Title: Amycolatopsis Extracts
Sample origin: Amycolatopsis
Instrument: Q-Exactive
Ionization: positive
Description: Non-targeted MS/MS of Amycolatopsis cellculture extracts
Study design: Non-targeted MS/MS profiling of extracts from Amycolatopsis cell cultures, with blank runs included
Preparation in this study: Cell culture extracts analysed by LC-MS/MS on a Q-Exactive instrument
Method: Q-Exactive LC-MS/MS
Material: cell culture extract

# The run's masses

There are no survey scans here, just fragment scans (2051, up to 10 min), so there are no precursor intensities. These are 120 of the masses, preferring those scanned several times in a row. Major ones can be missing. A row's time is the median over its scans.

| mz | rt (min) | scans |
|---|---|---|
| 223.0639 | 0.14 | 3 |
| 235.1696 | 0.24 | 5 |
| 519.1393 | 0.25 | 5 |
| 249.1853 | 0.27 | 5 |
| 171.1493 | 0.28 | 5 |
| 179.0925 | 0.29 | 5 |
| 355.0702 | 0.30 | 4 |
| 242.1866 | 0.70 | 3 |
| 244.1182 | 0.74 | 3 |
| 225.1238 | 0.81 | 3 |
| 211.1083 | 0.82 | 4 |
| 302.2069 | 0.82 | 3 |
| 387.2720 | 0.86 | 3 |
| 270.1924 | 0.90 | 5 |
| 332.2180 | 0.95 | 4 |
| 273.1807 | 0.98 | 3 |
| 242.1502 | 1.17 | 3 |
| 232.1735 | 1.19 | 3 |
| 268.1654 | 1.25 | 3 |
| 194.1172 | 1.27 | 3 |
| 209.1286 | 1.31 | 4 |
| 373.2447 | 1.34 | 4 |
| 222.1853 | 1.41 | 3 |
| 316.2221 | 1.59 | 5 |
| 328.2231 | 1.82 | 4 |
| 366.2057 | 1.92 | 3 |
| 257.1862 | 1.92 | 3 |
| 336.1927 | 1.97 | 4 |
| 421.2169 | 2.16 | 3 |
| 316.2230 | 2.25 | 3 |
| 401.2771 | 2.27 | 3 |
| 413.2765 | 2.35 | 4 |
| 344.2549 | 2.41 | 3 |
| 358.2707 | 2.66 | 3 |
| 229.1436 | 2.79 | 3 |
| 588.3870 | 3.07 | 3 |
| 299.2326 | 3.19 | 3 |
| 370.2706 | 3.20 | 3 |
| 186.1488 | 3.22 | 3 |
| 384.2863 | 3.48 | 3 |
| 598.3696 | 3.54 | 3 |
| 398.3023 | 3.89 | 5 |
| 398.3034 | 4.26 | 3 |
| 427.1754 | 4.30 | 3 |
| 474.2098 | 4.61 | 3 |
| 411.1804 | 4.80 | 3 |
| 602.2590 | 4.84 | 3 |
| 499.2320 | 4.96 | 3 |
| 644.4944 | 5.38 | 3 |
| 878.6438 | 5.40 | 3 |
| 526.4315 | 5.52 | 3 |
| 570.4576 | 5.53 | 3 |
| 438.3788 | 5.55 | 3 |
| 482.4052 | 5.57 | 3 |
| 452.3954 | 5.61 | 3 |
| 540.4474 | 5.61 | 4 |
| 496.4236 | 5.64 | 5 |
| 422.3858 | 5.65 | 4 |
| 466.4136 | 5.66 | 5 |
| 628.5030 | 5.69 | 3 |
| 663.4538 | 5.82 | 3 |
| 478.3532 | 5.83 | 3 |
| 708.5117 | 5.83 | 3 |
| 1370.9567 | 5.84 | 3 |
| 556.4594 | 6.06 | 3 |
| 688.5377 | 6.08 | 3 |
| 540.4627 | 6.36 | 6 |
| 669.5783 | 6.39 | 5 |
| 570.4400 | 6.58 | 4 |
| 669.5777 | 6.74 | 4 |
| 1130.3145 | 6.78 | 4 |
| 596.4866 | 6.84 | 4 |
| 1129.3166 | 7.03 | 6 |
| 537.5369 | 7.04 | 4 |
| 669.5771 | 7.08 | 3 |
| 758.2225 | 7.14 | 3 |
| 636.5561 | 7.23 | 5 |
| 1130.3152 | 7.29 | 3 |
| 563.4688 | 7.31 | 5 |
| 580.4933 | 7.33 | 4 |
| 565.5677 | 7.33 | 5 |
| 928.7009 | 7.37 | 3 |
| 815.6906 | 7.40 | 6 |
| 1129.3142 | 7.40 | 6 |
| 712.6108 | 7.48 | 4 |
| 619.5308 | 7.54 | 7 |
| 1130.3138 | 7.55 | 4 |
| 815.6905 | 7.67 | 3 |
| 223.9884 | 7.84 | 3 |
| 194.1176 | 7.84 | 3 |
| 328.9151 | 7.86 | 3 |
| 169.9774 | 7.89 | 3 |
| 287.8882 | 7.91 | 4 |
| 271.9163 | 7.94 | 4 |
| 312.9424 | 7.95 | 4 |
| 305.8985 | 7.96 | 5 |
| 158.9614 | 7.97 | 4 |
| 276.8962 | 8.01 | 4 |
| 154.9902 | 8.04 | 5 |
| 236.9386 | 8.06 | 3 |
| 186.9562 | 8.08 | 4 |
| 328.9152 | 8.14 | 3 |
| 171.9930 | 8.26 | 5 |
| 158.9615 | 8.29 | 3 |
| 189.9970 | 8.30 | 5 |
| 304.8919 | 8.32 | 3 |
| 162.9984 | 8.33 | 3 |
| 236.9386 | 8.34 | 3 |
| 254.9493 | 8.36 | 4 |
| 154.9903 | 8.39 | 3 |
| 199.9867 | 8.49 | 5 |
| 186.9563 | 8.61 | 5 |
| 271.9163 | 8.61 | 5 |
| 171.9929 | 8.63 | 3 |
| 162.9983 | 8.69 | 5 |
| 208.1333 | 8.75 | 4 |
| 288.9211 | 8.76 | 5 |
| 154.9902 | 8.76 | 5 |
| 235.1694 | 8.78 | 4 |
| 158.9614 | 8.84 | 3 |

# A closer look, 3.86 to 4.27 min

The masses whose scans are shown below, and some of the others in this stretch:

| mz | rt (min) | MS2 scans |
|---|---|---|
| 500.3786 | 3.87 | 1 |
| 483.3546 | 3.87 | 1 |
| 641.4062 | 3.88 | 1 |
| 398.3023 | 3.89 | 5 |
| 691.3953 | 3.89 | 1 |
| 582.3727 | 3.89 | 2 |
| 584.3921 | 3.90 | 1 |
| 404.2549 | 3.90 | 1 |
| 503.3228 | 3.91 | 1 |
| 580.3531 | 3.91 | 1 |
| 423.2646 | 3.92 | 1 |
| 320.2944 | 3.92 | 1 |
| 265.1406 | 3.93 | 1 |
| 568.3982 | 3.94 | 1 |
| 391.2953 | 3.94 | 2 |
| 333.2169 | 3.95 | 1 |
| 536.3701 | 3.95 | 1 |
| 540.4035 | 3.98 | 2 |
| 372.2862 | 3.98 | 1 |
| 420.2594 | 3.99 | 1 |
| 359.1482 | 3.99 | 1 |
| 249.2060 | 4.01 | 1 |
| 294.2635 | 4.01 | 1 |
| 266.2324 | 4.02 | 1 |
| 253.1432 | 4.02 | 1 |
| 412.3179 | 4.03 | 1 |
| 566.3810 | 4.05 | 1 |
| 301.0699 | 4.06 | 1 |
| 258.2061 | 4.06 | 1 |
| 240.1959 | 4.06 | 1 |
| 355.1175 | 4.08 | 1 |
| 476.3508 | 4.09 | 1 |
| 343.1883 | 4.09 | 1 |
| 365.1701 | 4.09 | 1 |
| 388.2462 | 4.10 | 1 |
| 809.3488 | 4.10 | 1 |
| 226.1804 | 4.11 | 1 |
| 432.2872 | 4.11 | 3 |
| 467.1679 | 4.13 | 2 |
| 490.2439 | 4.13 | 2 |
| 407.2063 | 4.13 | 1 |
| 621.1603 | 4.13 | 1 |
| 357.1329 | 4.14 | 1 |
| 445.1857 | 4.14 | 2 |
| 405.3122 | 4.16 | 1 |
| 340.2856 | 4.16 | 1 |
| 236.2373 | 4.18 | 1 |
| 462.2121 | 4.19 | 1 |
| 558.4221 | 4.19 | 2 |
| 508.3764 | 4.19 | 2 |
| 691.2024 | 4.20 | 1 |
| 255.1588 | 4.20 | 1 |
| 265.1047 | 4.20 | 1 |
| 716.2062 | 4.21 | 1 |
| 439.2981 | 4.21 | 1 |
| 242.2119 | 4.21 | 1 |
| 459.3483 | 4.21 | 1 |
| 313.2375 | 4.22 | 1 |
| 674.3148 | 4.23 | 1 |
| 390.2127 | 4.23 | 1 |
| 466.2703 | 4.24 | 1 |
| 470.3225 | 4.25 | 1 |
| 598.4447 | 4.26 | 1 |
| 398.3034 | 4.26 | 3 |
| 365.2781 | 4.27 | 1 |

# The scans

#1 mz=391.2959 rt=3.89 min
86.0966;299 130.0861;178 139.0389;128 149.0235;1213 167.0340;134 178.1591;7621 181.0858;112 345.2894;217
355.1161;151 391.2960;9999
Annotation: Likely formula C23H38N2O3 ([M+H]+, ion C23H39N2O3+).
Assigned peaks:
  m/z 149.0235 C8H5O3+
  m/z 178.1591 C12H20N+
  m/z 391.2960 C23H39N2O3+ precursor

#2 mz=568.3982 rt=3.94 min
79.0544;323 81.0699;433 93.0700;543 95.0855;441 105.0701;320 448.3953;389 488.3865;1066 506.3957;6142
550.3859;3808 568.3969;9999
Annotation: Neutral losses: H2O to 550.3859. Ranked ion formulas (unconfirmed): C30H54N3O7+ 0.71; C33H55NNaO5+ 0.12. Top candidate: [M+H]+ of C30H53N3O7. Assuming C30H54N3O7+: fragments: 550.3859 C30H52N3O6+, 506.3957 C29H52N3O4+, 488.3865 C29H50N3O3+, 105.0701 C8H9+, 95.0855 C7H11+, 93.0700 C7H9+, 81.0699 C6H9+, 79.0544 C6H7+. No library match.

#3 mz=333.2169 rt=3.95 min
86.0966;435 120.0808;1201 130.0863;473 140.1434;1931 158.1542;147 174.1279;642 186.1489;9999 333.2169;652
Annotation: C19H29N2O3+ fits the precursor's mass; [M+H]+ of C19H28N2O3. Structure not assigned.
Assigned peaks:
  m/z 86.0966 C5H12N+
  m/z 120.0808 C8H10N+
  m/z 130.0863 C6H12NO2+
  m/z 140.1434 C9H18N+ (C10H11NO3 lost)
  m/z 174.1279 C12H16N+ (C7H13NO3 lost)
  m/z 186.1489 C10H20NO2+ (C9H9NO lost)
  m/z 333.2169 C19H29N2O3+ precursor

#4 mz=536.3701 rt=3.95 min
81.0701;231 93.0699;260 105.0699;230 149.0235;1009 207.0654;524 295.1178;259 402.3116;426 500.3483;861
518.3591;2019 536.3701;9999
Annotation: Likely formula C29H49N3O6 ([M+H]+, ion C29H50N3O6+).
Assigned peaks:
  m/z 81.0701 C6H9+
  m/z 93.0699 C7H9+
  m/z 105.0699 C8H9+
  m/z 149.0235 C8H5O3+
  m/z 207.0654 C11H11O4+
  m/z 295.1178 C15H19O6+
  m/z 402.3116 C24H40N3O2+ (C5H10O4 lost)
  m/z 500.3483 C29H46N3O4+ (2 H2O lost)
  m/z 518.3591 C29H48N3O5+ (H2O lost)
  m/z 536.3701 C29H50N3O6+ precursor

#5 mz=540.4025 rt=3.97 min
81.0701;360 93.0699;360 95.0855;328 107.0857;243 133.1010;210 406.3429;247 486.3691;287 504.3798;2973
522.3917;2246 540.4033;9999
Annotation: Neutral losses: H2O to 522.3917, 2 H2O to 504.3798. Ranked ion formulas (unconfirmed): C27H59NO7P+ 0.59; C29H54N3O6+ 0.27; C32H55NNaO4+ 0.08. Top candidate: [M+H]+ of C27H58NO7P. Assuming C27H59NO7P+: fragment formulas: 522.3917 C27H57NO6P+, 504.3798 C27H55NO5P+, 486.3691 C27H53NO4P+, 406.3429 C22H49NO3P+, 133.1010 C10H13+, 107.0857 C8H11+, 95.0855 C7H11+, 93.0699 C7H9+, 81.0701 C6H9+. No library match.

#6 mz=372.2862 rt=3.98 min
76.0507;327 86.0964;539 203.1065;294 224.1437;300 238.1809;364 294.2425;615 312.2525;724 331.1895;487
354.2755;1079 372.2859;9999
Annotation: Best ion formula, uncertain: C19H38N3O4+.
Assigned peaks:
  m/z 86.0964 C5H12N+
  m/z 203.1065 C13H15O2+
  m/z 238.1809 C14H24NO2+ (C5H14N2O2 lost)
  m/z 294.2425 C18H32NO2+ (CH6N2O2 lost)
  m/z 312.2525 C18H34NO3+ (CH4N2O lost)
  m/z 354.2755 C19H36N3O3+ (H2O lost)
  m/z 372.2859 C19H38N3O4+ precursor

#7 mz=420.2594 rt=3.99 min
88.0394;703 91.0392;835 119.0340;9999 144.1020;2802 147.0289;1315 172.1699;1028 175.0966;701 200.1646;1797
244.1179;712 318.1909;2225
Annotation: Best ion formula, uncertain: C20H38NO8+.
Assigned peaks:
  m/z 88.0394 C3H6NO2+
  m/z 91.0392 C3H7O3+
  m/z 119.0340 C4H7O4+
  m/z 144.1020 C7H14NO2+
  m/z 147.0289 C5H7O5+
  m/z 172.1699 C10H22NO+
  m/z 175.0966 C8H15O4+
  m/z 200.1646 C11H22NO2+
  m/z 244.1179 C11H18NO5+ (C9H20O3 lost)
  m/z 318.1909 C15H28NO6+ (C5H10O2 lost)
Structure candidates for C20H37NO8 [M+H]+, most likely first:
  C#CCOCCOCCOCCOCCOCCOCCNC(=O)OC(C)(C)C (0.12)
  not listed (0.88)

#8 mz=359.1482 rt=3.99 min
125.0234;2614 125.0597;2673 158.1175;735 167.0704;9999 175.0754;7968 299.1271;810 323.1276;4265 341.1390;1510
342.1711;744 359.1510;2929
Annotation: Likely formula C20H22O6 ([M+H]+, ion C20H23O6+).
Assigned peaks:
  m/z 125.0234 C6H5O3+
  m/z 125.0597 C7H9O2+
  m/z 167.0704 C9H11O3+ (C11H12O3 lost)
  m/z 175.0754 C11H11O2+ (C9H12O4 lost)
  m/z 299.1271 C18H19O4+ (C2H4O2 lost)
  m/z 323.1276 C20H19O4+ (2 H2O lost)
  m/z 341.1390 C20H21O5+ (H2O lost)
  m/z 359.1510 C20H23O6+ precursor

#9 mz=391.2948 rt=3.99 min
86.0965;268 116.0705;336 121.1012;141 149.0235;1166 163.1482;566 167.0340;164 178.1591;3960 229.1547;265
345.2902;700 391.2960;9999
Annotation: Likely formula C23H38N2O3 ([M+H]+, ion C23H39N2O3+).
Assigned peaks:
  m/z 86.0965 C5H12N+
  m/z 116.0705 C5H10NO2+
  m/z 149.0235 C8H5O3+
  m/z 163.1482 C12H19+
  m/z 178.1591 C12H20N+
  m/z 229.1547 C11H21N2O3+ (C12H18 lost)
  m/z 345.2902 C22H37N2O+ (CH2O2 lost)
  m/z 391.2960 C23H39N2O3+ precursor

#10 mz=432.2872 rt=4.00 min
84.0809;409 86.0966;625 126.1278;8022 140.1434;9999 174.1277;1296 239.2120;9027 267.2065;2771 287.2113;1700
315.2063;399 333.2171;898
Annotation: Likely formula C24H37N3O4 ([M+H]+, ion C24H38N3O4+). Likely class: Carboxylic acids and derivatives.
Assigned peaks:
  m/z 84.0809 C5H10N+
  m/z 86.0966 C5H12N+
  m/z 126.1278 C8H16N+
  m/z 140.1434 C9H18N+
  m/z 174.1277 C12H16N+
  m/z 239.2120 C14H27N2O+ (C10H11NO3 lost)
  m/z 267.2065 C15H27N2O2+ (C9H11NO2 lost)
  m/z 287.2113 C18H27N2O+ (C6H11NO3 lost)
  m/z 333.2171 C19H29N2O3+ (C5H9NO lost)
Structure candidates for C24H37N3O4 [M+H]+, most likely first:
  CC(C)CC1NC(C(C)C)N(C(C(=O)NC(Cc2ccccc2)C(=O)O)C(C)C)C1=O (in silico) (0.11)
  not listed (0.89)

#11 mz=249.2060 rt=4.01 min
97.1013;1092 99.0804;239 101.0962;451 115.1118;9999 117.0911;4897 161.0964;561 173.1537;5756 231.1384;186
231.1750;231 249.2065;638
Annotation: Likely formula C13H28O4 ([M+H]+, ion C13H29O4+). Likely class: Organooxygen compounds.
Assigned peaks:
  m/z 97.1013 C7H13+
  m/z 101.0962 C6H13O+ (C7H16O3 lost)
  m/z 115.1118 C7H15O+ (C6H14O3 lost)
  m/z 117.0911 C6H13O2+ (C7H16O2 lost)
  m/z 173.1537 C10H21O2+ (C3H8O2 lost)
  m/z 249.2065 C13H29O4+ precursor

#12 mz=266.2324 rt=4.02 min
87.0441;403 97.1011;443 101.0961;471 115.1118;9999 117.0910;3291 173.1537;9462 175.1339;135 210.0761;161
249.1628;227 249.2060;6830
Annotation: Comes out with scan 11, and together they fit one molecule, C13H28O4, as [M+H]+ there and [M+NH4]+ here. Likely Tri(propylene glycol) butyl ether, CCCCOCC(C)OCC(C)OCC(C)O (C13H28O4, [M+NH4]+).
Assigned peaks:
  m/z 87.0441 C4H7O2+
  m/z 97.1011 C7H13+
  m/z 101.0961 C6H13O+
  m/z 115.1118 C7H15O+ from *C(C)COCCCC
  m/z 117.0910 C6H13O2+ from *CC(C)OCC(C)O
  m/z 173.1537 C10H21O2+ from *C(C)COC(C)COCCCC
  m/z 249.2060 C13H29O4+ (NH3 lost)
Structure candidates for C13H28O4 [M+NH4]+, most likely first:
  Tri(propylene glycol) butyl ether, CCCCOCC(C)OCC(C)OCC(C)O (0.71)
  3-[3-(3-butoxypropoxy)propoxy]propan-1-ol, CCCCOCCCOCCCOCCCO (0.08)
  not listed (0.21)

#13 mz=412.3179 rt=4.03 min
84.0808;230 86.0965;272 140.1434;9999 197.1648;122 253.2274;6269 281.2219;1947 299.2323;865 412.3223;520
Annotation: Composition C22H42N3O4+; not identified further. Likely class: Carboxylic acids and derivatives.
Assigned peaks:
  m/z 140.1434 C9H18N+
  m/z 253.2274 C15H29N2O+ (C7H13NO3 lost)
  m/z 281.2219 C16H29N2O2+ (C6H13NO2 lost)
  m/z 299.2323 C16H31N2O3+ (C6H11NO lost)

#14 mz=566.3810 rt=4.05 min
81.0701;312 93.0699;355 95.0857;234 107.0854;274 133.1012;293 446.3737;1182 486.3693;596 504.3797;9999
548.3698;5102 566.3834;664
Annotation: Neutral losses: H2O to 548.3698. Ranked ion formulas (unconfirmed): C30H52N3O7+ 0.86; C33H53NNaO5+ 0.14. Top candidate: [M+H]+ of C30H51N3O7. Assuming C30H52N3O7+: fragments: 548.3698 C30H50N3O6+, 504.3797 C29H50N3O4+, 486.3693 C29H48N3O3+, 446.3737 C27H48N3O2+. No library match.

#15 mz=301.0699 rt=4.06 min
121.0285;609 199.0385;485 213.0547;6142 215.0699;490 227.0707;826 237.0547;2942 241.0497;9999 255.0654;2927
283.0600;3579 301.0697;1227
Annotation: Composition C16H13O6+; not identified further.
Assigned peaks:
  m/z 121.0285 C7H5O2+ (C9H8O4 lost)
  m/z 199.0385 C12H7O3+ (C4H6O3 lost)
  m/z 213.0547 C13H9O3+ (C3H4O3 lost)
  m/z 215.0699 C13H11O3+ (C3H2O3 lost)
  m/z 227.0707 C14H11O3+ (C2H2O3 lost)
  m/z 237.0547 C15H9O3+ (CH2O2 + H2O lost)
  m/z 241.0497 C14H9O4+ (C2H4O2 lost)
  m/z 255.0654 C15H11O4+ (CH2O2 lost)
  m/z 283.0600 C16H11O5+ (H2O lost)
  m/z 301.0697 C16H13O6+ precursor

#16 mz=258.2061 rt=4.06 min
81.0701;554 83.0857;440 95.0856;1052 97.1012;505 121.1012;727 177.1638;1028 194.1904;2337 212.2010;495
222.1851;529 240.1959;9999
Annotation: Likely formula C14H27NO3 ([M+H]+, ion C14H28NO3+). Likely class: Fatty Acyls.
Assigned peaks:
  m/z 81.0701 C6H9+ (C8H19NO3 lost)
  m/z 83.0857 C6H11+ (C8H17NO3 lost)
  m/z 95.0856 C7H11+ (C7H17NO3 lost)
  m/z 97.1012 C7H13+ (C7H15NO3 lost)
  m/z 121.1012 C9H13+
  m/z 177.1638 C13H21+
  m/z 194.1904 C13H24N+ (CH2O2 + H2O lost)
  m/z 212.2010 C13H26NO+ (CH2O2 lost)
  m/z 222.1851 C14H24NO+ (2 H2O lost)
  m/z 240.1959 C14H26NO2+ (H2O lost)
Structure candidates for C14H27NO3 [M+H]+, most likely first:
  14-amino-14-oxotetradecanoic acid, NC(=O)CCCCCCCCCCCCC(=O)O (in silico) (0.12)
  14-amino-7-oxotetradecanoic acid, NCCCCCCCC(=O)CCCCCC(=O)O (0.06)
  not listed (0.82)

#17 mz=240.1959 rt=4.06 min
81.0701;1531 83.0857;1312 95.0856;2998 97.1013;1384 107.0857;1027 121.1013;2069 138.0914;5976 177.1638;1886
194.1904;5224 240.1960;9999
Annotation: Elutes with scan 16, and together they fit one molecule, C14H27NO3, as [M+H]+ there and [M+H-H2O]+ here. The ion is then C14H26NO2+.
Assigned peaks:
  m/z 81.0701 C6H9+ (C8H17NO2 lost)
  m/z 83.0857 C6H11+ (C8H15NO2 lost)
  m/z 95.0856 C7H11+ (C7H15NO2 lost)
  m/z 97.1013 C7H13+ (C7H13NO2 lost)
  m/z 107.0857 C8H11+ (C6H15NO2 lost)
  m/z 121.1013 C9H13+ (C5H13NO2 lost)
  m/z 138.0914 C8H12NO+ (C6H14O lost)
  m/z 177.1638 C13H21+ (CH5NO2 lost)
  m/z 194.1904 C13H24N+ (CH2O2 lost)
  m/z 240.1960 C14H26NO2+ precursor

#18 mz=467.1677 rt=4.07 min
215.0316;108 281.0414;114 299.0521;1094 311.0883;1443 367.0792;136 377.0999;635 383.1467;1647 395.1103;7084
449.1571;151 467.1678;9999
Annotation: Likely formula C24H28O8 ([M+Na]+, ion C24H28NaO8+).
Assigned peaks:
  m/z 299.0521 C14H12NaO6+ (C10H16O2 lost)
  m/z 311.0883 C16H16NaO5+ (C8H12O3 lost)
  m/z 377.0999 C20H18NaO6+ (C4H10O2 lost)
  m/z 383.1467 C20H24NaO6+ (C4H4O2 lost)
  m/z 395.1103 C20H20NaO7+ (C4H8O lost)
  m/z 467.1678 C24H28NaO8+ precursor

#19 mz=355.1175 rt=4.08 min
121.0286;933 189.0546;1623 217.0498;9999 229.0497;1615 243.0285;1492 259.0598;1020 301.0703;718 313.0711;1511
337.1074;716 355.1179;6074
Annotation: Likely formula C20H18O6 ([M+H]+, ion C20H19O6+).
Assigned peaks:
  m/z 121.0286 C7H5O2+
  m/z 189.0546 C11H9O3+ (C9H10O3 lost)
  m/z 217.0498 C12H9O4+ (C8H10O2 lost)
  m/z 229.0497 C13H9O4+ (C7H10O2 lost)
  m/z 243.0285 C13H7O5+ (C7H12O lost)
  m/z 259.0598 C14H11O5+ (C6H8O lost)
  m/z 301.0703 C16H13O6+ (C4H6 lost)
  m/z 313.0711 C17H13O6+ (C3H6 lost)
  m/z 337.1074 C20H17O5+ (H2O lost)
  m/z 355.1179 C20H19O6+ precursor

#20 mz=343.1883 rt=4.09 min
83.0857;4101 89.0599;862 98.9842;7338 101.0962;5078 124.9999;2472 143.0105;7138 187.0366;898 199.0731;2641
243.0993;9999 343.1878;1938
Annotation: Likely formula C14H31O7P ([M+H]+, ion C14H32O7P+). Likely class: Organic phosphoric acids and derivatives.
Assigned peaks:
  m/z 83.0857 C6H11+
  m/z 89.0599 C4H9O2+
  m/z 98.9842 H4O4P+
  m/z 101.0962 C6H13O+
  m/z 124.9999 C2H6O4P+
  m/z 143.0105 C2H8O5P+
  m/z 187.0366 C4H12O6P+ (C10H20O lost)
  m/z 199.0731 C6H16O5P+ (C8H16O2 lost)
  m/z 243.0993 C8H20O6P+ (C6H12O lost)
  m/z 343.1878 C14H32O7P+ precursor
Structure candidates for C14H31O7P [M+H]+, most likely first:
  bis(2-butoxyethyl) 2-hydroxyethyl phosphate, CCCCOCCOP(=O)(OCCO)OCCOCCCC (0.59)
  CCCCOCCOCCOP(=O)(O)OCCOCCCC (in silico) (0.05)
  not listed (0.36)

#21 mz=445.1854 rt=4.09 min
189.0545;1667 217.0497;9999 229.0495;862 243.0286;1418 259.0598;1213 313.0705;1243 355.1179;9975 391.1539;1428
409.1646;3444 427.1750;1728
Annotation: Comes out with scan 18, and the two masses fit one molecule, C24H28O8, as [M+Na]+ there and [M+H]+ here. That would make the ion C24H29O8+.
Assigned peaks:
  m/z 189.0545 C11H9O3+
  m/z 217.0497 C12H9O4+
  m/z 229.0495 C13H9O4+
  m/z 243.0286 C13H7O5+
  m/z 259.0598 C14H11O5+ (C10H18O3 lost)
  m/z 313.0705 C17H13O6+ (C7H16O2 lost)
  m/z 355.1179 C20H19O6+ (C4H10O2 lost)
  m/z 391.1539 C24H23O5+ (3 H2O lost)
  m/z 409.1646 C24H25O6+ (2 H2O lost)
  m/z 427.1750 C24H27O7+ (H2O lost)

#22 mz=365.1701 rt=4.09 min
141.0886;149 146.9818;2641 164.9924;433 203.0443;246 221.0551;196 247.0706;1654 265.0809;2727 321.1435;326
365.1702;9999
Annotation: Comes out with scan 20, and together they fit one molecule, C14H31O7P, as [M+H]+ there and [M+Na]+ here. Likely bis(2-butoxyethyl) 2-hydroxyethyl phosphate, CCCCOCCOP(=O)(OCCO)OCCOCCCC (C14H31O7P, [M+Na]+). Likely class: Organic phosphoric acids and derivatives.
Assigned peaks:
  m/z 141.0886 C6H14NaO2+
  m/z 146.9818 C2H5NaO4P+
  m/z 164.9924 C2H7NaO5P+
  m/z 203.0443 C6H13NaO4P+ (C8H18O3 lost)
  m/z 221.0551 C6H15NaO5P+ (C8H16O2 lost)
  m/z 247.0706 C8H17NaO5P+ (C6H14O2 lost)
  m/z 265.0809 C8H19NaO6P+ (C6H12O lost)
  m/z 321.1435 C12H27NaO6P+ (C2H4O lost)
  m/z 365.1702 C14H31NaO7P+ precursor
Structure candidates for C14H31O7P [M+Na]+, most likely first:
  bis(2-butoxyethyl) 2-hydroxyethyl phosphate, CCCCOCCOP(=O)(OCCO)OCCOCCCC (0.74)
  not listed (0.26)

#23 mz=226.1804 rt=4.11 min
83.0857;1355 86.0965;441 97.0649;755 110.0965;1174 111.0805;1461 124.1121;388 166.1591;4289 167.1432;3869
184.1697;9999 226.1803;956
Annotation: Composition C13H24NO2+; not identified further.
Assigned peaks:
  m/z 83.0857 C6H11+ (C7H13NO2 lost)
  m/z 86.0965 C5H12N+ (C8H12O2 lost)
  m/z 97.0649 C6H9O+ (C7H15NO lost)
  m/z 110.0965 C7H12N+ (C6H12O2 lost)
  m/z 111.0805 C7H11O+ (C6H13NO lost)
  m/z 166.1591 C11H20N+ (C2H4O2 lost)
  m/z 167.1432 C11H19O+ (C2H5NO lost)
  m/z 184.1697 C11H22NO+ (C2H2O lost)
  m/z 226.1803 C13H24NO2+ precursor

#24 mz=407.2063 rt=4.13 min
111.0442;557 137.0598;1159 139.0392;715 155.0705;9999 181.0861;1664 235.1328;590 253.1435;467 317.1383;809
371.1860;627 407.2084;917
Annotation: Likely formula C22H30O7 ([M+H]+, ion C22H31O7+).
Assigned peaks:
  m/z 111.0442 C6H7O2+
  m/z 137.0598 C8H9O2+
  m/z 139.0392 C7H7O3+
  m/z 155.0705 C8H11O3+
  m/z 181.0861 C10H13O3+
  m/z 235.1328 C14H19O3+ (C8H12O4 lost)
  m/z 253.1435 C14H21O4+ (C8H10O3 lost)
  m/z 317.1383 C18H21O5+ (C4H10O2 lost)
  m/z 371.1860 C22H27O5+ (2 H2O lost)
  m/z 407.2084 C22H31O7+ precursor

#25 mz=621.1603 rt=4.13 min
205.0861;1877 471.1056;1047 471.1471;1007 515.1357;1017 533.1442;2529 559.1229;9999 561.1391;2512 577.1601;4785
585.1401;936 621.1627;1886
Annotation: Best ion formula, uncertain: C32H29O13+.
Assigned peaks:
  m/z 205.0861 C12H13O3+
  m/z 471.1056 C27H19O8+ (C5H10O5 lost)
  m/z 515.1357 C29H23O9+ (C3H6O4 lost)
  m/z 533.1442 C29H25O10+ (C3H4O3 lost)
  m/z 559.1229 C30H23O11+ (C2H6O2 lost)
  m/z 561.1391 C30H25O11+ (C2H4O2 lost)
  m/z 585.1401 C32H25O11+ (2 H2O lost)
  m/z 621.1627 C32H29O13+ precursor

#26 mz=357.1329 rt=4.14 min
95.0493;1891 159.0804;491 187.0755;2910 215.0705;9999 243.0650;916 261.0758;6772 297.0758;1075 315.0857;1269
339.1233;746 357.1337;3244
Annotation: Composition C20H21O6+; not identified further.
Assigned peaks:
  m/z 95.0493 C6H7O+
  m/z 159.0804 C11H11O+ (C9H10O5 lost)
  m/z 187.0755 C12H11O2+ (C8H10O4 lost)
  m/z 215.0705 C13H11O3+ (C7H10O3 lost)
  m/z 243.0650 C14H11O4+ (C6H10O2 lost)
  m/z 261.0758 C14H13O5+ (C6H8O lost)
  m/z 297.0758 C17H13O5+ (C3H8O lost)
  m/z 315.0857 C17H15O6+ (C3H6 lost)
  m/z 339.1233 C20H19O5+ (H2O lost)
  m/z 357.1337 C20H21O6+ precursor

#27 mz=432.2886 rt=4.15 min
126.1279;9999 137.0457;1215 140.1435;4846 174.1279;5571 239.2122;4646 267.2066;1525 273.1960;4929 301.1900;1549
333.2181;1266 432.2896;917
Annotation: Best ion formula, uncertain: C24H38N3O4+.
Assigned peaks:
  m/z 126.1279 C8H16N+
  m/z 140.1435 C9H18N+
  m/z 174.1279 C12H16N+
  m/z 239.2122 C14H27N2O+ (C10H11NO3 lost)
  m/z 267.2066 C15H27N2O2+ (C9H11NO2 lost)
  m/z 273.1960 C17H25N2O+ (C7H13NO3 lost)
  m/z 301.1900 C18H25N2O2+ (C6H13NO2 lost)
  m/z 333.2181 C19H29N2O3+ (C5H9NO lost)
  m/z 432.2896 C24H38N3O4+ precursor

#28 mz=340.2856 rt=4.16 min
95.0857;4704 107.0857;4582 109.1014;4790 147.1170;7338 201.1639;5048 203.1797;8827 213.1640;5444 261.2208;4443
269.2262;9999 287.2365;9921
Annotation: Likely formula C20H34O3 ([M+NH4]+, ion C20H38NO3+).
Assigned peaks:
  m/z 95.0857 C7H11+
  m/z 107.0857 C8H11+
  m/z 109.1014 C8H13+
  m/z 147.1170 C11H15+
  m/z 261.2208 C18H29O+
  m/z 269.2262 C20H29+
  m/z 287.2365 C20H31O+ (2 H2O + NH3 lost)

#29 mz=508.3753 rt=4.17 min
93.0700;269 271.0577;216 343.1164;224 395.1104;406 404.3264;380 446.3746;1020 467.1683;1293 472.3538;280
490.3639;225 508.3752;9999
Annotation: Neutral losses: H2O to 490.3639, 2 H2O to 472.3538. Low-mass fragments fit 93.0700 C7H9+. No formula scored well. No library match.

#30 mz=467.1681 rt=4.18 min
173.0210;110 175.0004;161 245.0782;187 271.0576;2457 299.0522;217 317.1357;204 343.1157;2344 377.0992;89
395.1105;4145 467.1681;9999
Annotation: Likely formula C24H28O8 ([M+Na]+, ion C24H28NaO8+). Likely class: Benzene and substituted derivatives.
Assigned peaks:
  m/z 245.0782 C12H14NaO4+
  m/z 271.0576 C13H12NaO5+ (C11H16O3 lost)
  m/z 299.0522 C14H12NaO6+ (C10H16O2 lost)
  m/z 317.1357 C16H22NaO5+ (C8H6O3 lost)
  m/z 343.1157 C17H20NaO6+ (C7H8O2 lost)
  m/z 395.1105 C20H20NaO7+ (C4H8O lost)
  m/z 467.1681 C24H28NaO8+ precursor

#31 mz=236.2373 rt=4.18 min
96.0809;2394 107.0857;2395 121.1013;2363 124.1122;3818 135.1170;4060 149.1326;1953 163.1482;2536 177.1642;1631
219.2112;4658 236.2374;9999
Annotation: Composition C16H30N+; not identified further.
Assigned peaks:
  m/z 96.0809 C6H10N+ (C10H20 lost)
  m/z 107.0857 C8H11+ (C8H19N lost)
  m/z 121.1013 C9H13+ (C7H17N lost)
  m/z 124.1122 C8H14N+ (C8H16 lost)
  m/z 135.1170 C10H15+ (C6H15N lost)
  m/z 149.1326 C11H17+ (C5H13N lost)
  m/z 163.1482 C12H19+ (C4H11N lost)
  m/z 177.1642 C13H21+ (C3H9N lost)
  m/z 219.2112 C16H27+ (NH3 lost)
  m/z 236.2374 C16H30N+ precursor

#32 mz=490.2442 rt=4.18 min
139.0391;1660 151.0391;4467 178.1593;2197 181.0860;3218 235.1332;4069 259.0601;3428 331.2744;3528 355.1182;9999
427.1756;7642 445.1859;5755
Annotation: Neutral losses: C2H7N to 445.1859. Low-mass fragments fit 139.0391 C7H7O3+. No formula scored well. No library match.

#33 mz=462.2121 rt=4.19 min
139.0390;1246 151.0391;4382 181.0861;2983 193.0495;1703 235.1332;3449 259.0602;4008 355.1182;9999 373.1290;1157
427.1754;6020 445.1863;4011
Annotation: Comes out with scan 18, and the two masses fit one molecule, C24H28O8, as [M+Na]+ there and [M+NH4]+ here. So this ion is probably C24H32NO8+.
Assigned peaks:
  m/z 139.0390 C7H7O3+
  m/z 151.0391 C8H7O3+
  m/z 181.0861 C10H13O3+
  m/z 193.0495 C10H9O4+
  m/z 235.1332 C14H19O3+
  m/z 259.0602 C14H11O5+
  m/z 373.1290 C20H21O7+ (C4H11NO lost)
  m/z 427.1754 C24H27O7+ (H2O + NH3 lost)
  m/z 445.1863 C24H29O8+ (NH3 lost)

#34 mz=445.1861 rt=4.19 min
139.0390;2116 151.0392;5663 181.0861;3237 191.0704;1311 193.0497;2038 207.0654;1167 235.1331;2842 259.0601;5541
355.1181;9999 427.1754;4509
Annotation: Appears at about the same time as scan 18, and the two masses fit one molecule, C24H28O8, as [M+Na]+ there and [M+H]+ here. The ion is then C24H29O8+.
Assigned peaks:
  m/z 139.0390 C7H7O3+
  m/z 151.0392 C8H7O3+
  m/z 181.0861 C10H13O3+
  m/z 191.0704 C11H11O3+
  m/z 193.0497 C10H9O4+
  m/z 207.0654 C11H11O4+
  m/z 235.1331 C14H19O3+
  m/z 259.0601 C14H11O5+ (C10H18O3 lost)
  m/z 355.1181 C20H19O6+ (C4H10O2 lost)
  m/z 427.1754 C24H27O7+ (H2O lost)

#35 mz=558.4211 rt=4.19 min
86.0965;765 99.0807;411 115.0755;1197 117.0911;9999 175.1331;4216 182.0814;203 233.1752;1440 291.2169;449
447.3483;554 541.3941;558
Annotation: [M+NH4]+ of C27H56O10; best candidate, uncertain: PPG (9), CC(O)COC(C)COC(C)COC(C)COC(C)COC(C)COC(C)COC(C)COC(C)CO.
Assigned peaks:
  m/z 99.0807 C6H11O+
  m/z 115.0755 C6H11O2+
  m/z 117.0911 C6H13O2+
  m/z 175.1331 C9H19O3+
  m/z 233.1752 C12H25O4+
  m/z 291.2169 C15H31O5+
  m/z 541.3941 C27H57O10+ (NH3 lost)
Structure candidates for C27H56O10 [M+NH4]+, most likely first:
  PPG (9), CC(O)COC(C)COC(C)COC(C)COC(C)COC(C)COC(C)COC(C)COC(C)CO (0.67)
  not listed (0.33)

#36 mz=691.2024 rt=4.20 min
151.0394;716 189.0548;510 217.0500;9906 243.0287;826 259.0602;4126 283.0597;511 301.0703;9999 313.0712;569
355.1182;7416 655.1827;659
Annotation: Ranked ion formulas (unconfirmed): C36H35O14+ 0.61; C24H39N2O21+ 0.17. Top candidate: [M+H]+ of C36H34O14. Assuming C36H35O14+: assigned product ions: 655.1827 C36H31O12+, 355.1182 C20H19O6+, 313.0712 C17H13O6+, 301.0703 C16H13O6+, 283.0597 C16H11O5+, 259.0602 C14H11O5+, 243.0287 C13H7O5+, 217.0500 C12H9O4+, 189.0548 C11H9O3+, 151.0394 C8H7O3+. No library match.

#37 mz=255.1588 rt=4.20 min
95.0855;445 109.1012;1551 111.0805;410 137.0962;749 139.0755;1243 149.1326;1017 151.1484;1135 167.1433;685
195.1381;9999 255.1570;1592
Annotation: Composition C14H23O4+; not identified further.
Assigned peaks:
  m/z 95.0855 C7H11+ (C7H12O4 lost)
  m/z 109.1012 C8H13+ (C6H10O4 lost)
  m/z 111.0805 C7H11O+ (C7H12O3 lost)
  m/z 137.0962 C9H13O+ (C5H10O3 lost)
  m/z 139.0755 C8H11O2+ (C6H12O2 lost)
  m/z 149.1326 C11H17+ (C3H6O4 lost)
  m/z 151.1484 C11H19+ (C3H4O4 lost)
  m/z 167.1433 C11H19O+ (C3H4O3 lost)
  m/z 195.1381 C12H19O2+ (C2H4O2 lost)
  m/z 255.1570 C14H23O4+ precursor

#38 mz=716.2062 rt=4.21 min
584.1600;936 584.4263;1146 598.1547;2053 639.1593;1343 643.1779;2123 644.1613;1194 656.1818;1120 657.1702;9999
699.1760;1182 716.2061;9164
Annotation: Ranked ion formulas (unconfirmed): C30H38NO19+ 0.51. Top candidate: [M+NH4]+ of C30H34O19. Assuming C30H38NO19+: assigned ions: 699.1760 C30H35O19+, 657.1702 C28H33O18+, 656.1818 C28H34NO17+, 644.1613 C30H30NO15+, 639.1593 C28H31O17+, 598.1547 C29H28NO13+, 584.1600 C25H30NO15+. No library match.

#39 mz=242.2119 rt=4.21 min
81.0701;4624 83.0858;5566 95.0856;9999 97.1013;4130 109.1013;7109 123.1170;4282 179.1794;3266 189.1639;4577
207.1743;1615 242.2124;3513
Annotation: Composition C14H28NO2+; not identified further.
Assigned peaks:
  m/z 81.0701 C6H9+ (C8H19NO2 lost)
  m/z 83.0858 C6H11+ (C8H17NO2 lost)
  m/z 95.0856 C7H11+ (C7H17NO2 lost)
  m/z 97.1013 C7H13+ (C7H15NO2 lost)
  m/z 109.1013 C8H13+ (C6H15NO2 lost)
  m/z 123.1170 C9H15+ (C5H13NO2 lost)
  m/z 179.1794 C13H23+ (CH5NO2 lost)
  m/z 189.1639 C14H21+ (2 H2O + NH3 lost)
  m/z 207.1743 C14H23O+ (H2O + NH3 lost)
  m/z 242.2124 C14H28NO2+ precursor

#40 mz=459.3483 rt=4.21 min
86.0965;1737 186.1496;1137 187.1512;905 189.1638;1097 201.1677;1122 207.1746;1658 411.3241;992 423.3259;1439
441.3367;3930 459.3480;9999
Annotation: Neutral losses: H2O to 441.3367, 2 H2O to 423.3259. Low-mass fragments fit 86.0965 C5H12N+. No formula scored well. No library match.

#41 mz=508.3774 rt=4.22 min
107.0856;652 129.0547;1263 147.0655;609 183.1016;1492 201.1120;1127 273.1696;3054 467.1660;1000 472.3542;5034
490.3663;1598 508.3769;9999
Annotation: Neutral losses: H2O to 490.3663. Ranked ion formulas (unconfirmed): C26H55NO6P+ 0.85; C28H50N3O5+ 0.13. Top candidate: [M+H]+ of C26H54NO6P. Assuming C26H55NO6P+: assigned product ions: 490.3663 C26H53NO5P+, 472.3542 C26H51NO4P+, 183.1016 C10H15O3+, 129.0547 C6H9O3+, 107.0856 C8H11+. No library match.

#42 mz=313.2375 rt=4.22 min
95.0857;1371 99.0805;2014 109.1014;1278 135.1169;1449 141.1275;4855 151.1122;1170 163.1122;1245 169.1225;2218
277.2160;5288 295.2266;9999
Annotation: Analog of FA 18:2;O; mass difference +15.9949, +O. Ion C18H33O4+, neutral C18H32O4. The formula is firmer than the structure.
Assigned peaks:
  m/z 95.0857 C7H11+
  m/z 99.0805 C6H11O+
  m/z 109.1014 C8H13+
  m/z 135.1169 C10H15+ (C8H18O4 lost)
  m/z 151.1122 C10H15O+ (C8H18O3 lost)
  m/z 163.1122 C11H15O+
  m/z 169.1225 C10H17O2+ (C8H16O2 lost)
  m/z 277.2160 C18H29O2+ (2 H2O lost)
  m/z 295.2266 C18H31O3+ (H2O lost)

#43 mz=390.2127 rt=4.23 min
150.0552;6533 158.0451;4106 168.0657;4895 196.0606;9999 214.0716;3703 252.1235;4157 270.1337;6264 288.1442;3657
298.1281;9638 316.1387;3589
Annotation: Best ion formula, uncertain: C18H32NO8+.
Assigned peaks:
  m/z 150.0552 C8H8NO2+
  m/z 158.0451 C6H8NO4+
  m/z 168.0657 C8H10NO3+
  m/z 196.0606 C9H10NO4+
  m/z 214.0716 C9H12NO5+ (C9H20O3 lost)
  m/z 270.1337 C13H20NO5+ (C5H12O3 lost)
  m/z 288.1442 C13H22NO6+ (C5H10O2 lost)
  m/z 316.1387 C14H22NO7+ (C4H10O lost)
Structure candidates for C18H31NO8 [M+H]+, most likely first:
  CCCCCCCCC(=O)OC12CC(O)C(N)C(O1)C(C(O)CO)OC2=O (0.32)
  CCC1OC(C)C(O)C1OC1OC(CC)C(OC(C)=O)C(O)C1NC(C)=O (0.07)
  not listed (0.61)

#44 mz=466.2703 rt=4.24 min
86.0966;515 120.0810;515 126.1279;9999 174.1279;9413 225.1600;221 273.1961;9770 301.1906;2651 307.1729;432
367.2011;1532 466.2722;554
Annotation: Likely formula C27H35N3O4 ([M+H]+, ion C27H36N3O4+).
Assigned peaks:
  m/z 86.0966 C5H12N+
  m/z 120.0810 C8H10N+
  m/z 126.1279 C8H16N+
  m/z 174.1279 C12H16N+
  m/z 273.1961 C17H25N2O+ (C10H11NO3 lost)
  m/z 301.1906 C18H25N2O2+ (C9H11NO2 lost)
  m/z 367.2011 C22H27N2O3+ (C5H9NO lost)
  m/z 466.2722 C27H36N3O4+ precursor

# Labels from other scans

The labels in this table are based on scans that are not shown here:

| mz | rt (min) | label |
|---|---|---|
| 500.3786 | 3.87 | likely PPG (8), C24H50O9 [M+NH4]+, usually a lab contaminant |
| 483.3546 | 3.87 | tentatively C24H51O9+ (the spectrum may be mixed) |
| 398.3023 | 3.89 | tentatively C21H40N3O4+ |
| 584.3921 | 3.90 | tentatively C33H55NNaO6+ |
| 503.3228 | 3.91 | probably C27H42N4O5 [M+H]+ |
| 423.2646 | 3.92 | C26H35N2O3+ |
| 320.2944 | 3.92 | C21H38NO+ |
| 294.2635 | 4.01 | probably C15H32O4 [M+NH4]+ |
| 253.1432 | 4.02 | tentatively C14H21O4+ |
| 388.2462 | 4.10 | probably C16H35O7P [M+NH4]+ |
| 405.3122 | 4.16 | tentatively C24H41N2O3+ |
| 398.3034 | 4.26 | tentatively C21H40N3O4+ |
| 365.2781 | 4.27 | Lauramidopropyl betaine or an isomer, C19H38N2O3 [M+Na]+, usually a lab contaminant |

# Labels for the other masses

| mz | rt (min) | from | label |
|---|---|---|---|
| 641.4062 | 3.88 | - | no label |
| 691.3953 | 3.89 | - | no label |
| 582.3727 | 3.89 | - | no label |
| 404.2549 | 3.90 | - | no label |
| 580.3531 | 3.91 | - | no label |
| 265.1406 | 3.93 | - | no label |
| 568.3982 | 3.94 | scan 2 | no label |
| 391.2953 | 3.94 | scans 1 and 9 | probably C23H38N2O3 [M+H]+ |
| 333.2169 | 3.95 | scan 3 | probably C19H28N2O3 [M+H]+ |
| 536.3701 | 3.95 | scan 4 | probably C29H49N3O6 [M+H]+ |
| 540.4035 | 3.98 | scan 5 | no label |
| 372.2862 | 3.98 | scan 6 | tentatively C19H38N3O4+ |
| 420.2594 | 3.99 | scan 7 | tentatively C20H38NO8+ |
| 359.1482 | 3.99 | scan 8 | probably C20H22O6 [M+H]+ |
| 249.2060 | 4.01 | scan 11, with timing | probably [M+H]+ of the molecule that gives 266.2324 (likely Tri(propylene glycol) butyl ether), usually a lab contaminant |
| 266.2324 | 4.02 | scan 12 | likely Tri(propylene glycol) butyl ether, C13H28O4 [M+NH4]+, usually a lab contaminant |
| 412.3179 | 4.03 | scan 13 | C22H42N3O4+ |
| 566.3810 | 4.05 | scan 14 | no label |
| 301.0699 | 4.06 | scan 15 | C16H13O6+ |
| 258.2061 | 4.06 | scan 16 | probably C14H27NO3 [M+H]+ |
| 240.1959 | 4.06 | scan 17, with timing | probably [M+H-H2O]+ of the molecule that gives 258.2061 (C14H27NO3) |
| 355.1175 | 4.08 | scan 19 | probably C20H18O6 [M+H]+ |
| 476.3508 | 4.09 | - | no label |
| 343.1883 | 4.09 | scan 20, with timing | probably [M+H]+ of the molecule that gives 365.1701 (likely bis(2-butoxyethyl) 2-hydroxyethyl phosphate), usually a lab contaminant |
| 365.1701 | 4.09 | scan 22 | likely bis(2-butoxyethyl) 2-hydroxyethyl phosphate, C14H31O7P [M+Na]+, usually a lab contaminant |
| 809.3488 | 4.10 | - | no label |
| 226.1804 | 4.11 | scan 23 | C13H24NO2+ |
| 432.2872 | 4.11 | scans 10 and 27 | probably C24H37N3O4 [M+H]+ |
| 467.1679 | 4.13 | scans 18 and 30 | probably C24H28O8 [M+Na]+ |
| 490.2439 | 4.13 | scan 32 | no label |
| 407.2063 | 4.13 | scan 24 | probably C22H30O7 [M+H]+ |
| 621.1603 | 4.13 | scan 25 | tentatively C32H29O13+ |
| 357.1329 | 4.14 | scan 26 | C20H21O6+ |
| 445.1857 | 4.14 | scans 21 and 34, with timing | probably [M+H]+ of the molecule that gives 467.1679 (C24H28O8) |
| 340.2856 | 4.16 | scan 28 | probably C20H34O3 [M+NH4]+ |
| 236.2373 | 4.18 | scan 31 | C16H30N+ |
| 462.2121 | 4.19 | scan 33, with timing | probably [M+NH4]+ of the molecule that gives 467.1679 (C24H28O8) |
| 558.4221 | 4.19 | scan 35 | tentatively PPG (9), C27H56O10 [M+NH4]+, usually a lab contaminant |
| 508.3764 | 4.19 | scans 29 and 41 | no label |
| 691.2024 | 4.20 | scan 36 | no label |
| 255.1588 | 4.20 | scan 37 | C14H23O4+ |
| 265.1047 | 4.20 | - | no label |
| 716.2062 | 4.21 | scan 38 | no label |
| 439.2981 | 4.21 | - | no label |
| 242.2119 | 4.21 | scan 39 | C14H28NO2+ |
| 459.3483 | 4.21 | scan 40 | no label |
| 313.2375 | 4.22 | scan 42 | C18H33O4+ |
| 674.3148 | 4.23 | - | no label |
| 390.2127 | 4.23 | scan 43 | tentatively C18H32NO8+ |
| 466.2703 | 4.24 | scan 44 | probably C27H35N3O4 [M+H]+ |
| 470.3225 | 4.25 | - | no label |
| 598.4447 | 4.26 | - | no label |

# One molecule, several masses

- At 4.02 min, 2 masses probably come from one molecule, likely Tri(propylene glycol) butyl ether (C13H28O4), usually a lab contaminant: 266.2324 [M+NH4]+ and 249.2060 [M+H]+.
- At 4.06 min, 2 masses probably come from one molecule, C14H27NO3: 258.2061 [M+H]+ and 240.1959 [M+H-H2O]+.
- At 4.09 min, 2 masses probably come from one molecule, likely bis(2-butoxyethyl) 2-hydroxyethyl phosphate (C14H31O7P), usually a lab contaminant: 365.1701 [M+Na]+ and 343.1883 [M+H]+.
- At 4.13 min, 3 masses probably come from one molecule, C24H28O8: 467.1679 [M+Na]+, 445.1857 [M+H]+ and 462.2121 [M+NH4]+.